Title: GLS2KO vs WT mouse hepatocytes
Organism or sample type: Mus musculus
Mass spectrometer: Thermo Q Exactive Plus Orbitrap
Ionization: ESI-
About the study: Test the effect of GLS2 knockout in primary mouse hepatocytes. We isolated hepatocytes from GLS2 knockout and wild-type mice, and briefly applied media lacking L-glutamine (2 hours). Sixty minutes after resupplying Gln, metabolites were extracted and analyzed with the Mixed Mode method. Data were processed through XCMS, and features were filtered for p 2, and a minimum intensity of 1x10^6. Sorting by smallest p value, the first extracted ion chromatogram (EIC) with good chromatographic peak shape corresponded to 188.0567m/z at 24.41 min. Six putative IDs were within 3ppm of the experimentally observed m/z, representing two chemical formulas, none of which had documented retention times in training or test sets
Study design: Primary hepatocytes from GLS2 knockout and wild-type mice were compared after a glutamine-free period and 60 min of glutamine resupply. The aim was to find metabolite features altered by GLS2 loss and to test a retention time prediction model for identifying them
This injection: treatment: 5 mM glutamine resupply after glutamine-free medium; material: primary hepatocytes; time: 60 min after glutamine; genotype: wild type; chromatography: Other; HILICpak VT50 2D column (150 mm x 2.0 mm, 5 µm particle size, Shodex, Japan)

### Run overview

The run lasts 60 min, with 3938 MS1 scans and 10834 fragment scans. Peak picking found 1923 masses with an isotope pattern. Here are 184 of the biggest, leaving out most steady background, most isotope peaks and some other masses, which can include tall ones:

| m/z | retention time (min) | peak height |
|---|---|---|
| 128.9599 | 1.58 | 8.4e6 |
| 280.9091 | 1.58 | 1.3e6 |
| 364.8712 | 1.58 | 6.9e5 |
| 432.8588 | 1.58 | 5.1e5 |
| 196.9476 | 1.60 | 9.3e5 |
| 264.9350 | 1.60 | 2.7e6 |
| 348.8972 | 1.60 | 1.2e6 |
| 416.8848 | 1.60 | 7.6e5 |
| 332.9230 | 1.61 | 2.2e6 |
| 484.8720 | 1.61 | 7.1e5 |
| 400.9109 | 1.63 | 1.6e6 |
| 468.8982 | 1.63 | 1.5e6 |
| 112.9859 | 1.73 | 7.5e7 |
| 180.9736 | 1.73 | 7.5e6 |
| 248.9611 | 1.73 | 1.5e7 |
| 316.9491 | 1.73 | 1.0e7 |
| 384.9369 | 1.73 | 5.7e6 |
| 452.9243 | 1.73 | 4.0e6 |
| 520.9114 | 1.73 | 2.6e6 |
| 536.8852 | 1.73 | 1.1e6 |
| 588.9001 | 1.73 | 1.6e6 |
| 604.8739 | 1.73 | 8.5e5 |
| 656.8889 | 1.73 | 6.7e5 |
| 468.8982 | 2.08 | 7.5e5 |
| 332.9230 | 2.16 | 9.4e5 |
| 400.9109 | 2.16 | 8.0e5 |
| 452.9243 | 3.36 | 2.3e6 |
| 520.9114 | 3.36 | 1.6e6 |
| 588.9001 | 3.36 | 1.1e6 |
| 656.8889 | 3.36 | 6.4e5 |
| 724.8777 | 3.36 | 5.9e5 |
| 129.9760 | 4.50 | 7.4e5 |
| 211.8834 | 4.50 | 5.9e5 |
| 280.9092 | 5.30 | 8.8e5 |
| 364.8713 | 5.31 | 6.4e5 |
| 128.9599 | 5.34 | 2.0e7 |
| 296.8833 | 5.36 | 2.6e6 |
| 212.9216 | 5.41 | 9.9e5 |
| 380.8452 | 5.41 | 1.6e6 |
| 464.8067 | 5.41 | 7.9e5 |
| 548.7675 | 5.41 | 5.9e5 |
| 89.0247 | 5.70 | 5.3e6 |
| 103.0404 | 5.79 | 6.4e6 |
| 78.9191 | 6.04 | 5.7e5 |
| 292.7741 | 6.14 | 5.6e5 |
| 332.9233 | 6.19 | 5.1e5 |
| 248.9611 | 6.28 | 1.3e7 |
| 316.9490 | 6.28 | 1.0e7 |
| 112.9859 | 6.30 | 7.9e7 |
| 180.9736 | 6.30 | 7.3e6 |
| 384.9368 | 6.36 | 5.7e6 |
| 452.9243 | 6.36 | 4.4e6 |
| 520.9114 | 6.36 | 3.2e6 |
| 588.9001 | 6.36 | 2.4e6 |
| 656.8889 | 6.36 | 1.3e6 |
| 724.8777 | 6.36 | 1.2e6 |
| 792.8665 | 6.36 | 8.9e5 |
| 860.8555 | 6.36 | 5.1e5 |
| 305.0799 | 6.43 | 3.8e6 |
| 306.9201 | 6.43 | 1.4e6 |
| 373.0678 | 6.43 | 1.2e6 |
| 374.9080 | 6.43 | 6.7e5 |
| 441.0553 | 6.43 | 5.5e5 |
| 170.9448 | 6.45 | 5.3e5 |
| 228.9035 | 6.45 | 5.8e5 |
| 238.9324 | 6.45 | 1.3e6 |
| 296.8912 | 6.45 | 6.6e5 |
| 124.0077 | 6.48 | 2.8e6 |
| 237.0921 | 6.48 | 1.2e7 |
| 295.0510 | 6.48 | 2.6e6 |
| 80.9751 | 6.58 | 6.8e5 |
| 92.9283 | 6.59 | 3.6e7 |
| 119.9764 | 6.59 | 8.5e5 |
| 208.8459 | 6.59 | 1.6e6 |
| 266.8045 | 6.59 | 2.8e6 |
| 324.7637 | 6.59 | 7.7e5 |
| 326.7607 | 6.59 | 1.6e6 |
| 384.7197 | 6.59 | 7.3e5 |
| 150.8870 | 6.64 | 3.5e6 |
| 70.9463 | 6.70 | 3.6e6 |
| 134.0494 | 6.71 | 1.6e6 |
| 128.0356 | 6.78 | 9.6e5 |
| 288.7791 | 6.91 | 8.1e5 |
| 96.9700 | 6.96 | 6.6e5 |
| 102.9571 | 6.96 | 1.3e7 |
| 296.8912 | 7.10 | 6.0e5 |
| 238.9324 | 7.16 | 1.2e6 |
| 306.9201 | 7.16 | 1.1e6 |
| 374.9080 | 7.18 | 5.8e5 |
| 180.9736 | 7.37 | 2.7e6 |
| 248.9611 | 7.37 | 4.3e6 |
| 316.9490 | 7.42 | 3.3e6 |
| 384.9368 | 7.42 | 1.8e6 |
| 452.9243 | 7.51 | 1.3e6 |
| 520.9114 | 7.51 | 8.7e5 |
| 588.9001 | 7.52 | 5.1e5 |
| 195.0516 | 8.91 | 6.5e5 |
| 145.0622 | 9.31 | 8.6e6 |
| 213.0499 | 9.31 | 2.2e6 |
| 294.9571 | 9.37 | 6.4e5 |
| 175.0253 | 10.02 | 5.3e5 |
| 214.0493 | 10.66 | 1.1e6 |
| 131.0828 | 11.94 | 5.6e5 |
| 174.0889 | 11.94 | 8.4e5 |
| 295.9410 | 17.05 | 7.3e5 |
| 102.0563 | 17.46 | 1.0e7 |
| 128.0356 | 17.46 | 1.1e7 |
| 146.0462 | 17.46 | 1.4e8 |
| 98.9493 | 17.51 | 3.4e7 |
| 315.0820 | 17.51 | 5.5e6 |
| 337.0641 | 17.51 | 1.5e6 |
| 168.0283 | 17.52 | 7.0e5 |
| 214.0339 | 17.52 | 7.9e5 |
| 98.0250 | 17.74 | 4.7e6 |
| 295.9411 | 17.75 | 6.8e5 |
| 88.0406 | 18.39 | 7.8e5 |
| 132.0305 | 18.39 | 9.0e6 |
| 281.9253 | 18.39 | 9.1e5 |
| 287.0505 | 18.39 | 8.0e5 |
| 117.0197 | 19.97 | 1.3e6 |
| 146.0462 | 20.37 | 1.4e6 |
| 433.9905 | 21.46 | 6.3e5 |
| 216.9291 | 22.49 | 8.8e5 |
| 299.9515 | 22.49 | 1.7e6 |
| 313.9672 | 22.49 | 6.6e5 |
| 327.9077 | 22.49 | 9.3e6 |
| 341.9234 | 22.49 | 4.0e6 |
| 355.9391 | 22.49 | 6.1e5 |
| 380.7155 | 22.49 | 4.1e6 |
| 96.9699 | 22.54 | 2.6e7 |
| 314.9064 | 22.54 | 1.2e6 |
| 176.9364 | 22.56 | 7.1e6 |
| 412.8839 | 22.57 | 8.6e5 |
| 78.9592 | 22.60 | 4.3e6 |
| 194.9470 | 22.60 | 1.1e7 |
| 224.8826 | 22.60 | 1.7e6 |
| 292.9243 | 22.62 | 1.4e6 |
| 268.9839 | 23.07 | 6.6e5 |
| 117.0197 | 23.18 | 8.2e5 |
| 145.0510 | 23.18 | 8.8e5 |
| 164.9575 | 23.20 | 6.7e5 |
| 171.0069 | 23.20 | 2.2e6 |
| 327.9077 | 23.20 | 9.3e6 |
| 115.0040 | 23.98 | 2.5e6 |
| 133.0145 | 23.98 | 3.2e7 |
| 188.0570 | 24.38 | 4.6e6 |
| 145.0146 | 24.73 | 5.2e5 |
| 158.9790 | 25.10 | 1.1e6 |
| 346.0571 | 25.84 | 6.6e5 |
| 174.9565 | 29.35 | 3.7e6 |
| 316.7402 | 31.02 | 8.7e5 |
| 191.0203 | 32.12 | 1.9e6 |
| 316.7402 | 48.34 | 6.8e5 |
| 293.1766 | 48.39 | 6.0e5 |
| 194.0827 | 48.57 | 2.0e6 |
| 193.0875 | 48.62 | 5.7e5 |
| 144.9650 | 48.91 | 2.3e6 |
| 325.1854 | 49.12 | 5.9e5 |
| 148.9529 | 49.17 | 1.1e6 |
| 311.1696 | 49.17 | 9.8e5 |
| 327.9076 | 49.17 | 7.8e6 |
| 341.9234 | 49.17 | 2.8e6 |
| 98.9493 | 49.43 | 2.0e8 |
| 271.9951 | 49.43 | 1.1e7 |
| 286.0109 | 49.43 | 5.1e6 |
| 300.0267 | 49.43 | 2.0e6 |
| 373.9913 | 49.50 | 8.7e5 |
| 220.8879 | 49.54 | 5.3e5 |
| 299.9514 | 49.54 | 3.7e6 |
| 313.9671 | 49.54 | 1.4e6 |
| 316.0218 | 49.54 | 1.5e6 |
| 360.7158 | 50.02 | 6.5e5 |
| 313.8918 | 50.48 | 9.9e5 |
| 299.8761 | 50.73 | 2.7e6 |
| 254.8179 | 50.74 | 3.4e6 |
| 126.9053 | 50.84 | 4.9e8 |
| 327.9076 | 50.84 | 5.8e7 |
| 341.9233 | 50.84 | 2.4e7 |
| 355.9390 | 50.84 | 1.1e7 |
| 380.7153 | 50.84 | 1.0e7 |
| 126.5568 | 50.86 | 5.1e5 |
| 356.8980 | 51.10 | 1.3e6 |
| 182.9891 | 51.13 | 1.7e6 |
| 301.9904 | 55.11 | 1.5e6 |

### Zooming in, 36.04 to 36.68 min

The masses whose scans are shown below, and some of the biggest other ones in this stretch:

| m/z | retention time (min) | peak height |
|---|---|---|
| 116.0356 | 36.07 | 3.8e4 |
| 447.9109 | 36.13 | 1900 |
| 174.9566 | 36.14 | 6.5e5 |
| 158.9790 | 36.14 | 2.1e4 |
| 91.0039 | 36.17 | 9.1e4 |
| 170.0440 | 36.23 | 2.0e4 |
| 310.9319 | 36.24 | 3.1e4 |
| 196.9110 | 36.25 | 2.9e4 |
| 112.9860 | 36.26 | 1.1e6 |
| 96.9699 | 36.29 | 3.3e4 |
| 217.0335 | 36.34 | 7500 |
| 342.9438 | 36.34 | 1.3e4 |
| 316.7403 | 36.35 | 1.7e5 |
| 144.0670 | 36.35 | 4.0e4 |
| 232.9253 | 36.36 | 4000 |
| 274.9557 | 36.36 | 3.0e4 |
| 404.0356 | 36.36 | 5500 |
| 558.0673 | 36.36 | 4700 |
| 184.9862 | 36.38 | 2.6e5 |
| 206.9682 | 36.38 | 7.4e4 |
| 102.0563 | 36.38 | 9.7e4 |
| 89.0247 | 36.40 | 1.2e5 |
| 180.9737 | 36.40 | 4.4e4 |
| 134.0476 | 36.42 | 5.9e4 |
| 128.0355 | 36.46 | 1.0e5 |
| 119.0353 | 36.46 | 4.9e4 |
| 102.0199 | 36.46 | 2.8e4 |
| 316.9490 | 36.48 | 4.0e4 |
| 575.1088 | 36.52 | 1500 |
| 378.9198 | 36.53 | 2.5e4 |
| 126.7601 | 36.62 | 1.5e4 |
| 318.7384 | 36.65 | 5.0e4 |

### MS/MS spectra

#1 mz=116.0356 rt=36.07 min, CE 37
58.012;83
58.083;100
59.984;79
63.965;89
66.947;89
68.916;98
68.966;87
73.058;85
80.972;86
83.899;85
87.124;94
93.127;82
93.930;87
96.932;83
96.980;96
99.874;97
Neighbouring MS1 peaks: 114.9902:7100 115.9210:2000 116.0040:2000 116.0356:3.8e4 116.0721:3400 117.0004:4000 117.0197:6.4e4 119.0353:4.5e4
The ion is C4H6NO3-. Much of the strong signal is not assigned to this ion.

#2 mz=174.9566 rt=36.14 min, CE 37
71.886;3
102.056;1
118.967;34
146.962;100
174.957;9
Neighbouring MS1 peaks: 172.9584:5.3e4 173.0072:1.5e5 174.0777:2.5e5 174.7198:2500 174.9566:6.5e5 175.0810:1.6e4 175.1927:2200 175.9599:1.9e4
Likely inorganic or metal-containing ion. Estimated probability 0.80.

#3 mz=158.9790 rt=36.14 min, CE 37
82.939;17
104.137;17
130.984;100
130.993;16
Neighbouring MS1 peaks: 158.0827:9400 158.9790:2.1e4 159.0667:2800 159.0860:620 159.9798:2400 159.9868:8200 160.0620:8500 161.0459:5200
Likely inorganic or metal-containing ion. Estimated probability 0.65.

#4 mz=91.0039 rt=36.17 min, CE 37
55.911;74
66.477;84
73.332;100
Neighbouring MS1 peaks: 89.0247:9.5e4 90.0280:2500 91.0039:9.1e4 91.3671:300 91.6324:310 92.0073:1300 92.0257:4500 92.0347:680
Best ion formula, uncertain: C2H3O4-. This ion alone may not settle the call. Much of the strong signal is not assigned to this ion.

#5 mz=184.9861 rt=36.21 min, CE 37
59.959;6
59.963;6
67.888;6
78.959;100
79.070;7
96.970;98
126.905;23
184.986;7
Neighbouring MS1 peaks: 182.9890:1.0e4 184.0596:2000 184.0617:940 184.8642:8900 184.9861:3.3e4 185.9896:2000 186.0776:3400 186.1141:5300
Ion C3H6O7P-, likely [M-H]- of C3H7O7P; structure open. Estimated probability 0.89.
Possible structures for C3H7O7P [M-H]- (probability):
3-phosphoglyceric acid, O=C(O)C(O)COP(=O)(O)O (0.16)
2-phosphoglyceric acid, O=C(O)C(CO)OP(=O)(O)O (0.07)
(1,2-dihydroxy-3-oxopropyl) dihydrogen phosphate, O=CC(O)C(O)OP(=O)(O)O (0.03)
none of these (0.74)
Peaks:
m/z 78.959 O3P-
m/z 96.970 H2O4P- (C3H4O3 lost)
m/z 184.986 C3H6O7P- (precursor)

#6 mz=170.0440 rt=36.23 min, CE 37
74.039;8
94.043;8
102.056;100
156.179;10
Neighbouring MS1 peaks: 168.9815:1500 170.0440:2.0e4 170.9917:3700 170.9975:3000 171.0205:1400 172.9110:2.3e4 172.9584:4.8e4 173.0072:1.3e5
Best ion formula, uncertain: C5H9NNaO4-. This ion alone may not settle the call. Estimated probability 0.87.
Peaks:
m/z 102.056 C4H8NO2- (CHNaO2 lost)

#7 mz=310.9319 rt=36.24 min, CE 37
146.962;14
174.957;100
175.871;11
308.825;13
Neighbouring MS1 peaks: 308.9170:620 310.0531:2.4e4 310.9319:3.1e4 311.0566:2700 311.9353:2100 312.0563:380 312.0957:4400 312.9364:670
Likely inorganic or metal-containing ion. Estimated probability 0.80.

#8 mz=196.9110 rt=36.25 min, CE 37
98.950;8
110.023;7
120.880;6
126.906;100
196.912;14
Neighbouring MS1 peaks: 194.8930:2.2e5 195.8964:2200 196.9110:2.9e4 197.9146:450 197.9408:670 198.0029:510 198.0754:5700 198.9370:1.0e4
Likely inorganic or metal-containing ion. Estimated probability 0.65.

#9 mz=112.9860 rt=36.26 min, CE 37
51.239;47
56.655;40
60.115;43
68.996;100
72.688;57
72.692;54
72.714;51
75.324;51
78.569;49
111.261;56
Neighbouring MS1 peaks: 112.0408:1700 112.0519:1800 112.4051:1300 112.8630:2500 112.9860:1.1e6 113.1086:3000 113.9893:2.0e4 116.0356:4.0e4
The ion is C2F3O2-. This scan alone may not settle the call. Much of the strong signal is not assigned to this ion.

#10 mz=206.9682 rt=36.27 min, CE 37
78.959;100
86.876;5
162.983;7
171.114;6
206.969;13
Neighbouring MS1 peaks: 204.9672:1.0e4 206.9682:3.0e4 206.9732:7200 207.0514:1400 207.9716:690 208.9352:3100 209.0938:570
Comes out with scan 5, and together they fit one molecule, C3H7O7P, as [M-H]- there and [M+Na-2H]- here. That would make the ion C3H5NaO7P-.
Peaks:
m/z 78.959 O3P-
m/z 206.969 C3H5NaO7P- (precursor)

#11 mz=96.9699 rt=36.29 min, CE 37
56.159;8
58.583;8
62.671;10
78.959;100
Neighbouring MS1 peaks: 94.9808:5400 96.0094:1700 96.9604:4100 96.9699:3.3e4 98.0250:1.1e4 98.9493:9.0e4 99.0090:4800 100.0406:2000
Best ion formula, uncertain: CH2ClO3-. This scan alone may not settle the call. Estimated probability 0.78.
Possible structures for CH3ClO3 [M-H]- (probability):
chloromethanetriol, OC(O)(O)Cl (0.26)
none of these (0.74)
Peaks:
m/z 78.959 CClO2- (H2O lost)

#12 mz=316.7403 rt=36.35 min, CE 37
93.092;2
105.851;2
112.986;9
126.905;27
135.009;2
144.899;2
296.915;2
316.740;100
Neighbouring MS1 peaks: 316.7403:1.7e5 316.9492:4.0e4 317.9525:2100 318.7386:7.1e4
Likely inorganic or metal-containing ion. Estimated probability 0.65.

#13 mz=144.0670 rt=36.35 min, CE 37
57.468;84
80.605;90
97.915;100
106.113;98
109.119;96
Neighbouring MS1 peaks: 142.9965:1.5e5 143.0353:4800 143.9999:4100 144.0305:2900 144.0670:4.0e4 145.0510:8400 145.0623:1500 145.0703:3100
The ion is C6H10NO3-. Much of the strong signal is not assigned to this ion.

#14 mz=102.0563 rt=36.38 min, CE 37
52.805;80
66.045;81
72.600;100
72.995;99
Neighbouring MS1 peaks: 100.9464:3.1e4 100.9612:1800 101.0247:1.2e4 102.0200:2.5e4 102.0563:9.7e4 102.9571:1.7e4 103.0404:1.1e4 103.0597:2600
The ion is C4H8NO2-. This scan alone may not settle the call. Much of the strong signal is not assigned to this ion.

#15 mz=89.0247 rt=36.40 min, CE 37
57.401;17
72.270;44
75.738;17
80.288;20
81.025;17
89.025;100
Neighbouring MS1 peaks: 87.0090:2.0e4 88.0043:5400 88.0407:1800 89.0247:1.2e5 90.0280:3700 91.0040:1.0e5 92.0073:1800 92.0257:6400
Best ion formula, uncertain: C3H5O3-. This scan alone may not settle the call. Much of the strong signal is not assigned to this ion.

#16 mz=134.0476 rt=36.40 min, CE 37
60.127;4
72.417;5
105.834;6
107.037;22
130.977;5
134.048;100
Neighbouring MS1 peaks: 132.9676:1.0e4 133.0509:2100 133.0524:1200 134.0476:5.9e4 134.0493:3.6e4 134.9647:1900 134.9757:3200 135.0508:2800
[M-H]- of C5H5N5; best candidate, uncertain: Adenine, Nc1nc[nH]c2ncnc1-2. This scan alone may not settle the call. Estimated probability 0.52.
Possible structures for C5H5N5 [M-H]- (probability):
Adenine, Nc1nc[nH]c2ncnc1-2 (0.52)
1H-Pyrazolo[3,4-d]pyrimidin-4-amine, Nc1ncnc2[nH]ncc12 (0.14)
none of these (0.34)
Peaks:
m/z 107.037 C4H3N4- (HCN lost)
m/z 134.048 C5H4N5- (precursor)

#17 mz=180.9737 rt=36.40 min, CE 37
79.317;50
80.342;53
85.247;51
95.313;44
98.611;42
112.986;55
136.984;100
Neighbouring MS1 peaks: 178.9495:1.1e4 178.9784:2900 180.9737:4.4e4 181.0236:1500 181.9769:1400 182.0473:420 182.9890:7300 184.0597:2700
The ion is C3HF3NaO4-. This ion alone may not settle the call. Much of the strong signal is not assigned to this ion.

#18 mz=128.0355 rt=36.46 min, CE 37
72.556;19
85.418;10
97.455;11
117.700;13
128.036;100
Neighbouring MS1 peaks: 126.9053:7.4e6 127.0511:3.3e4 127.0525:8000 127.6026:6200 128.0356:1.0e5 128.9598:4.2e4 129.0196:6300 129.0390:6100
The ion is C5H6NO3-. This scan alone may not settle the call.

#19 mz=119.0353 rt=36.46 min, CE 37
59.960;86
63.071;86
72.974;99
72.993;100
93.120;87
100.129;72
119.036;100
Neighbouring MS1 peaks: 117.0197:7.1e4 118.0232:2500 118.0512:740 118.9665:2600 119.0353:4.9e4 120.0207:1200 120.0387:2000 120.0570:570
The ion is C4H7O4-. Much of the strong signal is not assigned to this ion.

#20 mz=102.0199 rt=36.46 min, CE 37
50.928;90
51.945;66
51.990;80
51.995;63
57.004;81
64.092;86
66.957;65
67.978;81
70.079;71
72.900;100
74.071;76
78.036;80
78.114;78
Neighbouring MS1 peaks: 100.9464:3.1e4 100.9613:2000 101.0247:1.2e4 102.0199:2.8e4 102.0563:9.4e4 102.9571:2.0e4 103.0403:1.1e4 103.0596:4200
Best ion formula, uncertain: C3H4NO3-. Much of the strong signal is not assigned to this ion. The spectrum may be mixed.

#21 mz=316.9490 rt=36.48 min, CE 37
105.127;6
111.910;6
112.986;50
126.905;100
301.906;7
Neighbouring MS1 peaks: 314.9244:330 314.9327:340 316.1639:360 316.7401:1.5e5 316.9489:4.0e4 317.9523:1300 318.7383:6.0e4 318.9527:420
Likely inorganic or metal-containing ion. Estimated probability 0.65. The spectrum may be mixed.

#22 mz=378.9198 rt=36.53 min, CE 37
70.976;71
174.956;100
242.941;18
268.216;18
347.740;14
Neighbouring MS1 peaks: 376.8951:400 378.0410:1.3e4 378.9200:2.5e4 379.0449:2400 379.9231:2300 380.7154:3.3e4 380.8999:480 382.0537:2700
Likely inorganic or metal-containing ion. Estimated probability 0.65.

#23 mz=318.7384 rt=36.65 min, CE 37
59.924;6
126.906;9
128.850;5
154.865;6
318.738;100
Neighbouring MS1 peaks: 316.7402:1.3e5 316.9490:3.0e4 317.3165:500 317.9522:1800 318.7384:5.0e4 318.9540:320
Likely inorganic or metal-containing ion. Estimated probability 0.65.

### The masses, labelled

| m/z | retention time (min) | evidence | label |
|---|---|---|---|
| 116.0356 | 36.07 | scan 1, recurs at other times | probably C4H6NO3- (the spectrum may be mixed) (perhaps background, or a peak's tail) |
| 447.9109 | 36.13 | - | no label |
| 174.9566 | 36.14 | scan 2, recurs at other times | probably an inorganic or metal-containing ion (perhaps background, or a peak's tail) |
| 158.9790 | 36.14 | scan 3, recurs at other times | probably an inorganic or metal-containing ion (perhaps background, or a peak's tail) |
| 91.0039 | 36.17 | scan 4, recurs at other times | tentatively C2H3O4- (the spectrum may be mixed) (perhaps background, or a peak's tail) |
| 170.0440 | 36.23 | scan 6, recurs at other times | tentatively C5H9NNaO4- (perhaps background, or a peak's tail) |
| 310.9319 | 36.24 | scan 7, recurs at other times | probably an inorganic or metal-containing ion (perhaps background, or a peak's tail) |
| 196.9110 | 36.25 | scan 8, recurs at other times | probably an inorganic or metal-containing ion (perhaps background, or a peak's tail) |
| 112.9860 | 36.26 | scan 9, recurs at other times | probably C2F3O2- (the spectrum may be mixed) (perhaps background, or a peak's tail) |
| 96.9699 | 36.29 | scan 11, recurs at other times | tentatively CH2ClO3- (perhaps background, or a peak's tail) |
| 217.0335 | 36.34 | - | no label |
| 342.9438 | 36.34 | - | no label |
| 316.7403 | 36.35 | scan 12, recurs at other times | probably an inorganic or metal-containing ion (perhaps background, or a peak's tail) |
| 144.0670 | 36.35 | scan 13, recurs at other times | probably C6H10NO3- (the spectrum may be mixed) (perhaps background, or a peak's tail) |
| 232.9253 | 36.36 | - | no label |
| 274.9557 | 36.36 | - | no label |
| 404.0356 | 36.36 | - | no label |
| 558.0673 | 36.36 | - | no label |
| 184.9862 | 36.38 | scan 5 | probably C3H7O7P [M-H]- |
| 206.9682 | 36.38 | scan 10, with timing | probably [M+Na-2H]- of the molecule that gives 184.9862 (C3H7O7P) |
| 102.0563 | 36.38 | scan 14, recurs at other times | probably C4H8NO2- (the spectrum may be mixed) (perhaps background, or a peak's tail) |
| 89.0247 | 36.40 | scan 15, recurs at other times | tentatively C3H5O3- (the spectrum may be mixed) (perhaps background, or a peak's tail) |
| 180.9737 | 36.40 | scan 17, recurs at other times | probably C3HF3NaO4- (the spectrum may be mixed) (perhaps background, or a peak's tail) |
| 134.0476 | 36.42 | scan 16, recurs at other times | tentatively Adenine, C5H5N5 [M-H]- (perhaps background, or a peak's tail) |
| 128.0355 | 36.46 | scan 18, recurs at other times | probably C5H6NO3- (perhaps background, or a peak's tail) |
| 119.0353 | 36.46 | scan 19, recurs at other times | probably C4H7O4- (the spectrum may be mixed) (perhaps background, or a peak's tail) |
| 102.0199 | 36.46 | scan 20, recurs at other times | tentatively C3H4NO3- (the spectrum may be mixed) (perhaps background, or a peak's tail) |
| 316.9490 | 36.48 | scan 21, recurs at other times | probably an inorganic or metal-containing ion (perhaps background, or a peak's tail) |
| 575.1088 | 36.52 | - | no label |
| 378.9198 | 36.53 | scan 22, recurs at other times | probably an inorganic or metal-containing ion (perhaps background, or a peak's tail) |
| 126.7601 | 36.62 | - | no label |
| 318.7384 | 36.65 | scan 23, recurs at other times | probably an inorganic or metal-containing ion (perhaps background, or a peak's tail) |

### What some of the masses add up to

- At 36.38 min, 2 masses probably come from one molecule, C3H7O7P: 184.9862 [M-H]- and 206.9682 [M+Na-2H]-.